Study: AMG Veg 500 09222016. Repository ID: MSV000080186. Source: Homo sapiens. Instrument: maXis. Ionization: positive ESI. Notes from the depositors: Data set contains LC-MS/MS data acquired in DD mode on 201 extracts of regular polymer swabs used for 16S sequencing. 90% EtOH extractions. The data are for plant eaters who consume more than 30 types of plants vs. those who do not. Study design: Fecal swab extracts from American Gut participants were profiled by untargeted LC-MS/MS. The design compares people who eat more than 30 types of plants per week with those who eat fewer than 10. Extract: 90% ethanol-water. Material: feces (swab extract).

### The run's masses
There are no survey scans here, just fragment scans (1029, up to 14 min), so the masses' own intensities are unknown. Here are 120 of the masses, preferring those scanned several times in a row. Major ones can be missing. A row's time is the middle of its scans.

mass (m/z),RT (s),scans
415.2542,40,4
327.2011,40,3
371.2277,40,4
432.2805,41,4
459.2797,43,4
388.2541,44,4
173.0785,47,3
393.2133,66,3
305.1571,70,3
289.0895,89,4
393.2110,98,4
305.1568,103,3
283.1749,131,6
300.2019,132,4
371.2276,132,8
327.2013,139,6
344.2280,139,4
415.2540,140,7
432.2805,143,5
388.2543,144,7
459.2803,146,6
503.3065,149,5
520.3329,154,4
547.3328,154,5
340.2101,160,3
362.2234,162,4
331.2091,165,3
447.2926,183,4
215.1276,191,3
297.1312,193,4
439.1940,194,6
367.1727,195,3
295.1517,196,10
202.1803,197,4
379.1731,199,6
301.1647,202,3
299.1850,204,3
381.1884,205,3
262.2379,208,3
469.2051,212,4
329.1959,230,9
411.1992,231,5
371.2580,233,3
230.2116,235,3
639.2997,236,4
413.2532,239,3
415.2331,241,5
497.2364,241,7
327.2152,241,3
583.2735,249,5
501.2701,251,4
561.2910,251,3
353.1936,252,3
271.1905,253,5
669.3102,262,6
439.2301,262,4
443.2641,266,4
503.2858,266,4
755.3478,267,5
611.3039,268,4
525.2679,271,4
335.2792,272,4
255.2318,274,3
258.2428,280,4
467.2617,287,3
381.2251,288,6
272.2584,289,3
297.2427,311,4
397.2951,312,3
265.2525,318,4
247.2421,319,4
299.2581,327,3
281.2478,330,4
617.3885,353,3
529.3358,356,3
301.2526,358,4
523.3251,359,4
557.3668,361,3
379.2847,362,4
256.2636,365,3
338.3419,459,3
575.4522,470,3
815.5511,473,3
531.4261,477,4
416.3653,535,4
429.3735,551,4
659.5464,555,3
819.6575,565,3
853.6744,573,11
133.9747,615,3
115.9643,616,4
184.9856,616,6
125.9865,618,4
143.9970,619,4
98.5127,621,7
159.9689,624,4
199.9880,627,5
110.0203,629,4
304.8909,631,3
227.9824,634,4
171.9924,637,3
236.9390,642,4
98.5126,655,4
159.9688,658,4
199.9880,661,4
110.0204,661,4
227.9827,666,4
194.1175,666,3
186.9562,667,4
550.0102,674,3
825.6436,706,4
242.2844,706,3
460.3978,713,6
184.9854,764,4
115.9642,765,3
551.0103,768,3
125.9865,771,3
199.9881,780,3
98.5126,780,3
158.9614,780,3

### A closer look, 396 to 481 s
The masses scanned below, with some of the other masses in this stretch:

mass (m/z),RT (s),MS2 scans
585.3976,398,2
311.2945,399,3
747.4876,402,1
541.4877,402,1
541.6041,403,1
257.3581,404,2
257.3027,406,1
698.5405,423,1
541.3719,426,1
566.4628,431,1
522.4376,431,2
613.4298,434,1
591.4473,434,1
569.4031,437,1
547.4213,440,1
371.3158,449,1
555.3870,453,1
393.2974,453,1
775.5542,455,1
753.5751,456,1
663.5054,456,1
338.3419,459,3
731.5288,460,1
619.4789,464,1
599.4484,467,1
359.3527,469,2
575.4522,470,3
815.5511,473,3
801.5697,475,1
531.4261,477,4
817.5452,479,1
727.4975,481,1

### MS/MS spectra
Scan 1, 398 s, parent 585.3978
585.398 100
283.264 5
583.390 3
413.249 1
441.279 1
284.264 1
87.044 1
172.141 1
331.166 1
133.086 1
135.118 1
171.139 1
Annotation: The ion is C30H58NaO9+. This scan alone may not settle the call.

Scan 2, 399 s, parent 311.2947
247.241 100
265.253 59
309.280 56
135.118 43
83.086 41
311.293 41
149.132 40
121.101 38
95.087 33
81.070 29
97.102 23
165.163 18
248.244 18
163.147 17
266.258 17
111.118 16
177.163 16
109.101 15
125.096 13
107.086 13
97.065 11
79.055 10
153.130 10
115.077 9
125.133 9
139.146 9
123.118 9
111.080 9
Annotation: The ion is C20H39O2+. Confidence 1.00.
Fragment ions:
  311.293 C20H39O2+ precursor
  265.253 C18H33O+ (C2H6O lost)
  149.132 C11H17+
  135.118 C10H15+
  125.133 C9H17+
  125.096 C8H13O+
  121.101 C9H13+
  111.080 C7H11O+
  109.101 C8H13+
  107.086 C8H11+
  97.102 C7H13+
  97.065 C6H9O+
  83.086 C6H11+
  81.070 C6H9+
  79.055 C6H7+

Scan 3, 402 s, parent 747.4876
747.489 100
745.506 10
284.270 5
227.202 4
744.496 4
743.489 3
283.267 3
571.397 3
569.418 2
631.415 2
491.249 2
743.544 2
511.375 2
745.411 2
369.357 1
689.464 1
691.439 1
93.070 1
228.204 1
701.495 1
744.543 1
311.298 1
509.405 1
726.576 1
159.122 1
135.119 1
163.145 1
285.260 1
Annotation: Fragments with one fitting formula: 93.070 C7H9+.

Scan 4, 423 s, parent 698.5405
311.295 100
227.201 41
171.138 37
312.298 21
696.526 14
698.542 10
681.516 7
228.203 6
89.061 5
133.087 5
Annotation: C36H76NO11+; most likely C36H72O11 as [M+NH4]+. No structure assigned. Confidence 0.97.
Ranked candidates for C36H72O11 [M+NH4]+:
  CCCCCCCCCCCCCCCCCC(=O)OCCOCCOCCOCCOCCOCCOCCOCCOCCO 0.48
  something else 0.52
Fragment ions:
  698.542 C36H76NO11+ precursor
  681.516 C36H73O11+ (NH3 lost)
  311.295 C20H39O2+
  227.201 C14H27O2+
  171.138 C10H19O2+
  133.087 C6H13O3+
  89.061 C4H9O2+

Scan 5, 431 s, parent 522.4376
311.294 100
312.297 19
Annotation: The ion is C28H60NO7+. Some main peaks are unassigned, so the spectrum may be mixed.

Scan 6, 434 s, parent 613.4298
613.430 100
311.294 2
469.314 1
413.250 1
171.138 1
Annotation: C32H62NaO9+; most likely C32H62O9 as [M+Na]+. No structure assigned. Confidence 0.95.
Ranked candidates for C32H62O9 [M+Na]+:
  CCCCCCCCCCCC(=O)OCCOCCOCCOCCOCCOCCOC(=O)CCCCCCC 0.45
  CCCCCCCCCCCC(=O)OCCOCCOCCOCCOCCOCCOC(=O)C(CC)CCCC 0.25
  something else 0.30
Fragment ions:
  613.430 C32H62NaO9+ precursor
  469.314 C24H46NaO7+
  413.250 C20H38NaO7+
  311.294 C20H39O2+
  171.138 C10H19O2+

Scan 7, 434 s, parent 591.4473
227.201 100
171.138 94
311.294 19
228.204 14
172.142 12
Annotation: Elutes with scan 6, and the two masses fit one molecule, C32H62O9, as [M+Na]+ there and [M+H]+ here. Likely CCCCCCCCCCCC(=O)OCCOCCOCCOCCOCCOCCOC(=O)CCCCCCC or a close isomer (C32H62O9, [M+H]+). Confidence 0.73.
Fragment ions:
  311.294 C20H39O2+
  227.201 C14H27O2+
  171.138 C10H19O2+

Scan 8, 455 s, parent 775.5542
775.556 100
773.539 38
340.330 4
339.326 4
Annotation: C40H80NaO12+; most likely C40H80O12 as [M+Na]+. No structure assigned.

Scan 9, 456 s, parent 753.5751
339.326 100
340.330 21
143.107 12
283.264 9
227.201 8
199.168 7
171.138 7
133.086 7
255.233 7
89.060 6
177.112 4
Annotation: Elutes with scan 8, and together they fit one molecule, C40H80O12, as [M+Na]+ there and [M+H]+ here. The ion is then C40H81O12+.
Ranked candidates for C40H80O12 [M+H]+:
  CCCCCCCCCCCCCCCCCCCC(=O)OCCOCCOCCOCCOCCOCCOCCOCCOCCOCCO (in silico) 0.20
  something else 0.80
Fragment ions:
  339.326 C22H43O2+
  283.264 C18H35O2+
  227.201 C14H27O2+
  177.112 C8H17O4+
  171.138 C10H19O2+
  143.107 C8H15O2+
  133.086 C6H13O3+
  89.060 C4H9O2+

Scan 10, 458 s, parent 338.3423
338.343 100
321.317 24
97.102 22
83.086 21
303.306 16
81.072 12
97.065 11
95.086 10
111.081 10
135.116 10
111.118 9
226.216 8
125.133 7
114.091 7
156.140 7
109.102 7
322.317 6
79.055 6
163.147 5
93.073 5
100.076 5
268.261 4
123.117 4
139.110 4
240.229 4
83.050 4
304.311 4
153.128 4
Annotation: Likely the lipid FA 22:1 amide (C22H43NO, [M+H]+). Confidence 0.77.
Fragment ions:
  338.343 C22H44NO+ precursor
  321.317 C22H41O+ (NH3 lost)
  303.306 C22H39+ (H2O + NH3 lost)
  226.216 C14H28NO+
  153.128 C10H17O+
  135.116 C10H15+
  125.133 C9H17+
  123.117 C9H15+
  114.091 C6H12NO+
  111.081 C7H11O+
  100.076 C5H10NO+
  97.102 C7H13+
  97.065 C6H9O+
  95.086 C7H11+
  83.086 C6H11+
  79.055 C6H7+

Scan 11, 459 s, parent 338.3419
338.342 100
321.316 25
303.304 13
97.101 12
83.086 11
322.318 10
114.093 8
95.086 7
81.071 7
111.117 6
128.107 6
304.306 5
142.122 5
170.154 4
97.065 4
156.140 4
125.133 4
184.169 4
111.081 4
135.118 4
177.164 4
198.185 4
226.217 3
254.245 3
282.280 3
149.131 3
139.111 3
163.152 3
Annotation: A weak lead: FA 22:1 amide, C22H43NO, [M+H]+. Confidence 0.50.
Fragment ions:
  338.342 C22H44NO+ precursor
  321.316 C22H41O+ (NH3 lost)
  303.304 C22H39+ (H2O + NH3 lost)
  282.280 C18H36NO+ (C4H8 lost)
  226.217 C14H28NO+
  198.185 C12H24NO+
  184.169 C11H22NO+
  177.164 C13H21+
  170.154 C10H20NO+
  142.122 C8H16NO+
  139.111 C9H15O+
  135.118 C10H15+
  128.107 C7H14NO+
  125.133 C9H17+
  111.117 C8H15+
  111.081 C7H11O+
  97.101 C7H13+
  97.065 C6H9O+
  95.086 C7H11+
  83.086 C6H11+
  81.071 C6H9+

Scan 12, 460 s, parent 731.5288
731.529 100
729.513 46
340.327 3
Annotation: Best ion formula, uncertain: C38H76NaO11+.

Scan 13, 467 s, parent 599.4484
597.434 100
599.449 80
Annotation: Best ion formula, uncertain: C32H64NaO8+. Another ion of the same compound would help confirm this.

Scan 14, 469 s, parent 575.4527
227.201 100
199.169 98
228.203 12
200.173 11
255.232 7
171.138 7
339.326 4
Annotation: Likely CCCCCCCCCCCC(=O)OCCOCCOCCOCCOCCOC(=O)CCCCCCCCC or a close isomer (C32H62O8, [M+H]+). Confidence 0.71. Class: Glycerolipids.
Fragment ions:
  339.326 C22H43O2+
  255.232 C16H31O2+
  227.201 C14H27O2+
  199.169 C12H23O2+
  171.138 C10H19O2+

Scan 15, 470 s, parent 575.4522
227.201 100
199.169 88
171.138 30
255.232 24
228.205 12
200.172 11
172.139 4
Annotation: Likely CCCCCCCCCCCC(=O)OCCOCCOCCOCCOCCOC(=O)CCCCCCCCC or a close isomer (C32H62O8, [M+H]+). Confidence 0.71. Class: Glycerolipids.
Fragment ions:
  255.232 C16H31O2+
  227.201 C14H27O2+
  199.169 C12H23O2+
  171.138 C10H19O2+

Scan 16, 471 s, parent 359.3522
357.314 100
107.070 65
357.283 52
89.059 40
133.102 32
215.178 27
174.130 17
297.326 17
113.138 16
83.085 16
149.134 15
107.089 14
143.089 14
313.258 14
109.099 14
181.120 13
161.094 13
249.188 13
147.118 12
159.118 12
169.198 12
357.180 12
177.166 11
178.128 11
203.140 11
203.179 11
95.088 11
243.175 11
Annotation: The ion is C22H47O3+. This scan alone may not settle the call. Some main peaks are unassigned, so the spectrum may be mixed.

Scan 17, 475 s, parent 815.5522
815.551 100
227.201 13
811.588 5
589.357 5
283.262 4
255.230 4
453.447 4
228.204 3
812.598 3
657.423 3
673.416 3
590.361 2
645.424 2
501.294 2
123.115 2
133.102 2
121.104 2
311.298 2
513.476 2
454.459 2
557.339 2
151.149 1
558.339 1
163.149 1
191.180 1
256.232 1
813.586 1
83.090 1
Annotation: Fragments with one fitting formula: 133.102 C10H13+.

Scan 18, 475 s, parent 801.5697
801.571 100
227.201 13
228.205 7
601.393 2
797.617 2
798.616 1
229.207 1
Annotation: [M+Na]+ of C42H82O12; a weak lead is CCCCCCCCCCCC(=O)OCCOCCOCCOCCOCCOCCOCCOCCOCCOC(=O)CCCCCCCCCCC or something close to it. Confidence 0.68. Class: Glycerolipids.
Fragment ions:
  801.571 C42H82NaO12+ precursor
  601.393 C30H58NaO10+
  227.201 C14H27O2+

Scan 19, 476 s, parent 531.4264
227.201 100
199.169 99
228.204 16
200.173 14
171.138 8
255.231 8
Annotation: Best ion formula, uncertain: C30H59O7+. Confidence 0.59.
Ranked candidates for C30H58O7 [M+H]+:
  CCCCCCCCCCCC(=O)OCCOCCOCCOCCOC(=O)CCCCCCCCC 0.48
  something else 0.52
Fragment ions:
  227.201 C14H27O2+
  199.169 C12H23O2+
  171.138 C10H19O2+

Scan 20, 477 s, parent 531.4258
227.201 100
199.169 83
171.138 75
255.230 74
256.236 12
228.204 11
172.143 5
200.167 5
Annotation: Best ion formula, uncertain: C30H59O7+. Confidence 0.59.
Ranked candidates for C30H58O7 [M+H]+:
  CCCCCCCCCCCC(=O)OCCOCCOCCOCCOC(=O)CCCCCCCCC 0.48
  something else 0.52
Fragment ions:
  227.201 C14H27O2+
  199.169 C12H23O2+
  171.138 C10H19O2+

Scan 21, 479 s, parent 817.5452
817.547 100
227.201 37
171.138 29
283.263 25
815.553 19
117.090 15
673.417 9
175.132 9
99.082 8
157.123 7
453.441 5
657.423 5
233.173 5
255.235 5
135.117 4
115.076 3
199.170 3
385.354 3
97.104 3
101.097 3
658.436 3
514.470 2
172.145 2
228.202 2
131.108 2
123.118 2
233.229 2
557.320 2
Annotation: Appears at about the same time as scan 18, and together they fit one molecule, C42H82O12, as [M+Na]+ there and [M+K]+ here. From this scan alone: Fragments with one fitting formula: 171.138 C10H19O2+, 157.123 C9H17O2+, 135.117 C10H15+, 123.118 C9H15+, 115.076 C6H11O2+.

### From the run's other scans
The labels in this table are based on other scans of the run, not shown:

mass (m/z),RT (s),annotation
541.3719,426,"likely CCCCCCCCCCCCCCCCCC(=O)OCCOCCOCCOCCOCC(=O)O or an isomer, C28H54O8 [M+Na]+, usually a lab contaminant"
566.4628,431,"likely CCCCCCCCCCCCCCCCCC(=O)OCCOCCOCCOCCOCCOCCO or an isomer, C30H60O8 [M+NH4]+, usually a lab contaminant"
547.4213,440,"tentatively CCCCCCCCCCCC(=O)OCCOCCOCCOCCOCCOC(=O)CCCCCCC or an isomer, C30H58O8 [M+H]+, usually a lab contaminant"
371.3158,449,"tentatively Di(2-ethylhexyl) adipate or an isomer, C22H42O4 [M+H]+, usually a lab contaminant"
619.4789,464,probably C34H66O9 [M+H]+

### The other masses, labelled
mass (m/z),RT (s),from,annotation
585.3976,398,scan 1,probably C30H58NaO9+
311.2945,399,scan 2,C20H39O2+
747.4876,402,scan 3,unlabelled
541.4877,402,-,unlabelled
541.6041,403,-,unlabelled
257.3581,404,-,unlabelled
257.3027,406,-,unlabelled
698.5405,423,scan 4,probably C36H72O11 [M+NH4]+
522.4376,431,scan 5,probably C28H60NO7+ (the spectrum may be mixed)
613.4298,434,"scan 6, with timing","probably [M+Na]+ of the molecule that gives 591.4473 (C32H62O9), usually a lab contaminant"
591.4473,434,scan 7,"likely CCCCCCCCCCCC(=O)OCCOCCOCCOCCOCCOCCOC(=O)CCCCCCC or an isomer, C32H62O9 [M+H]+, usually a lab contaminant"
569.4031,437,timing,"probably [M+Na]+ of the molecule that gives 547.4213 (tentatively CCCCCCCCCCCC(=O)OCCOCCOCCOCCOCCOC(=O)CCCCCCC or an isomer), usually a lab contaminant"
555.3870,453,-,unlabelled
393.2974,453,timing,"probably [M+Na]+ of the molecule that gives 371.3158 (tentatively Di(2-ethylhexyl) adipate or an isomer), usually a lab contaminant"
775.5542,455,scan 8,probably C40H80O12 [M+Na]+
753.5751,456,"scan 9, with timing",probably [M+H]+ of the molecule that gives 775.5542 (C40H80O12)
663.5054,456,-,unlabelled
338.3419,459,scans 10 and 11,"likely FA 22:1 amide, C22H43NO [M+H]+, usually a lab contaminant"
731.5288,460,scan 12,tentatively C38H76NaO11+
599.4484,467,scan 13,tentatively C32H64NaO8+
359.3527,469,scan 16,probably C22H47O3+ (the spectrum may be mixed)
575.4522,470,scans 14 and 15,"likely CCCCCCCCCCCC(=O)OCCOCCOCCOCCOCCOC(=O)CCCCCCCCC or an isomer, C32H62O8 [M+H]+, usually a lab contaminant"
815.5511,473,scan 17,unlabelled
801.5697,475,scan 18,"tentatively CCCCCCCCCCCC(=O)OCCOCCOCCOCCOCCOCCOCCOCCOCCOC(=O)CCCCCCCCCCC or an isomer, C42H82O12 [M+Na]+, usually a lab contaminant"
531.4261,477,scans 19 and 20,tentatively C30H59O7+
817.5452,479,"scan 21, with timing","probably [M+K]+ of the molecule that gives 801.5697 (C42H82O12), usually a lab contaminant"
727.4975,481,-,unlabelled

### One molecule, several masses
- At 434 s, 2 masses probably come from one molecule, likely CCCCCCCCCCCC(=O)OCCOCCOCCOCCOCCOCCOC(=O)CCCCCCC or an isomer (C32H62O9), usually a lab contaminant: 591.4473 [M+H]+ and 613.4298 [M+Na]+.
- At 440 s, 2 masses probably come from one molecule, tentatively CCCCCCCCCCCC(=O)OCCOCCOCCOCCOCCOC(=O)CCCCCCC or an isomer (C30H58O8), usually a lab contaminant: 547.4213 [M+H]+ and 569.4031 [M+Na]+.
- At 449 s, 2 masses probably come from one molecule, tentatively Di(2-ethylhexyl) adipate or an isomer (C22H42O4), usually a lab contaminant: 371.3158 [M+H]+ and 393.2974 [M+Na]+.
- At 455 s, 2 masses probably come from one molecule, C40H80O12: 775.5542 [M+Na]+ and 753.5751 [M+H]+.
- At 475 s, 2 masses probably come from one molecule, tentatively CCCCCCCCCCCC(=O)OCCOCCOCCOCCOCCOCCOCCOCCOCCOC(=O)CCCCCCCCCCC or an isomer (C42H82O12), usually a lab contaminant: 801.5697 [M+Na]+ and 817.5452 [M+K]+.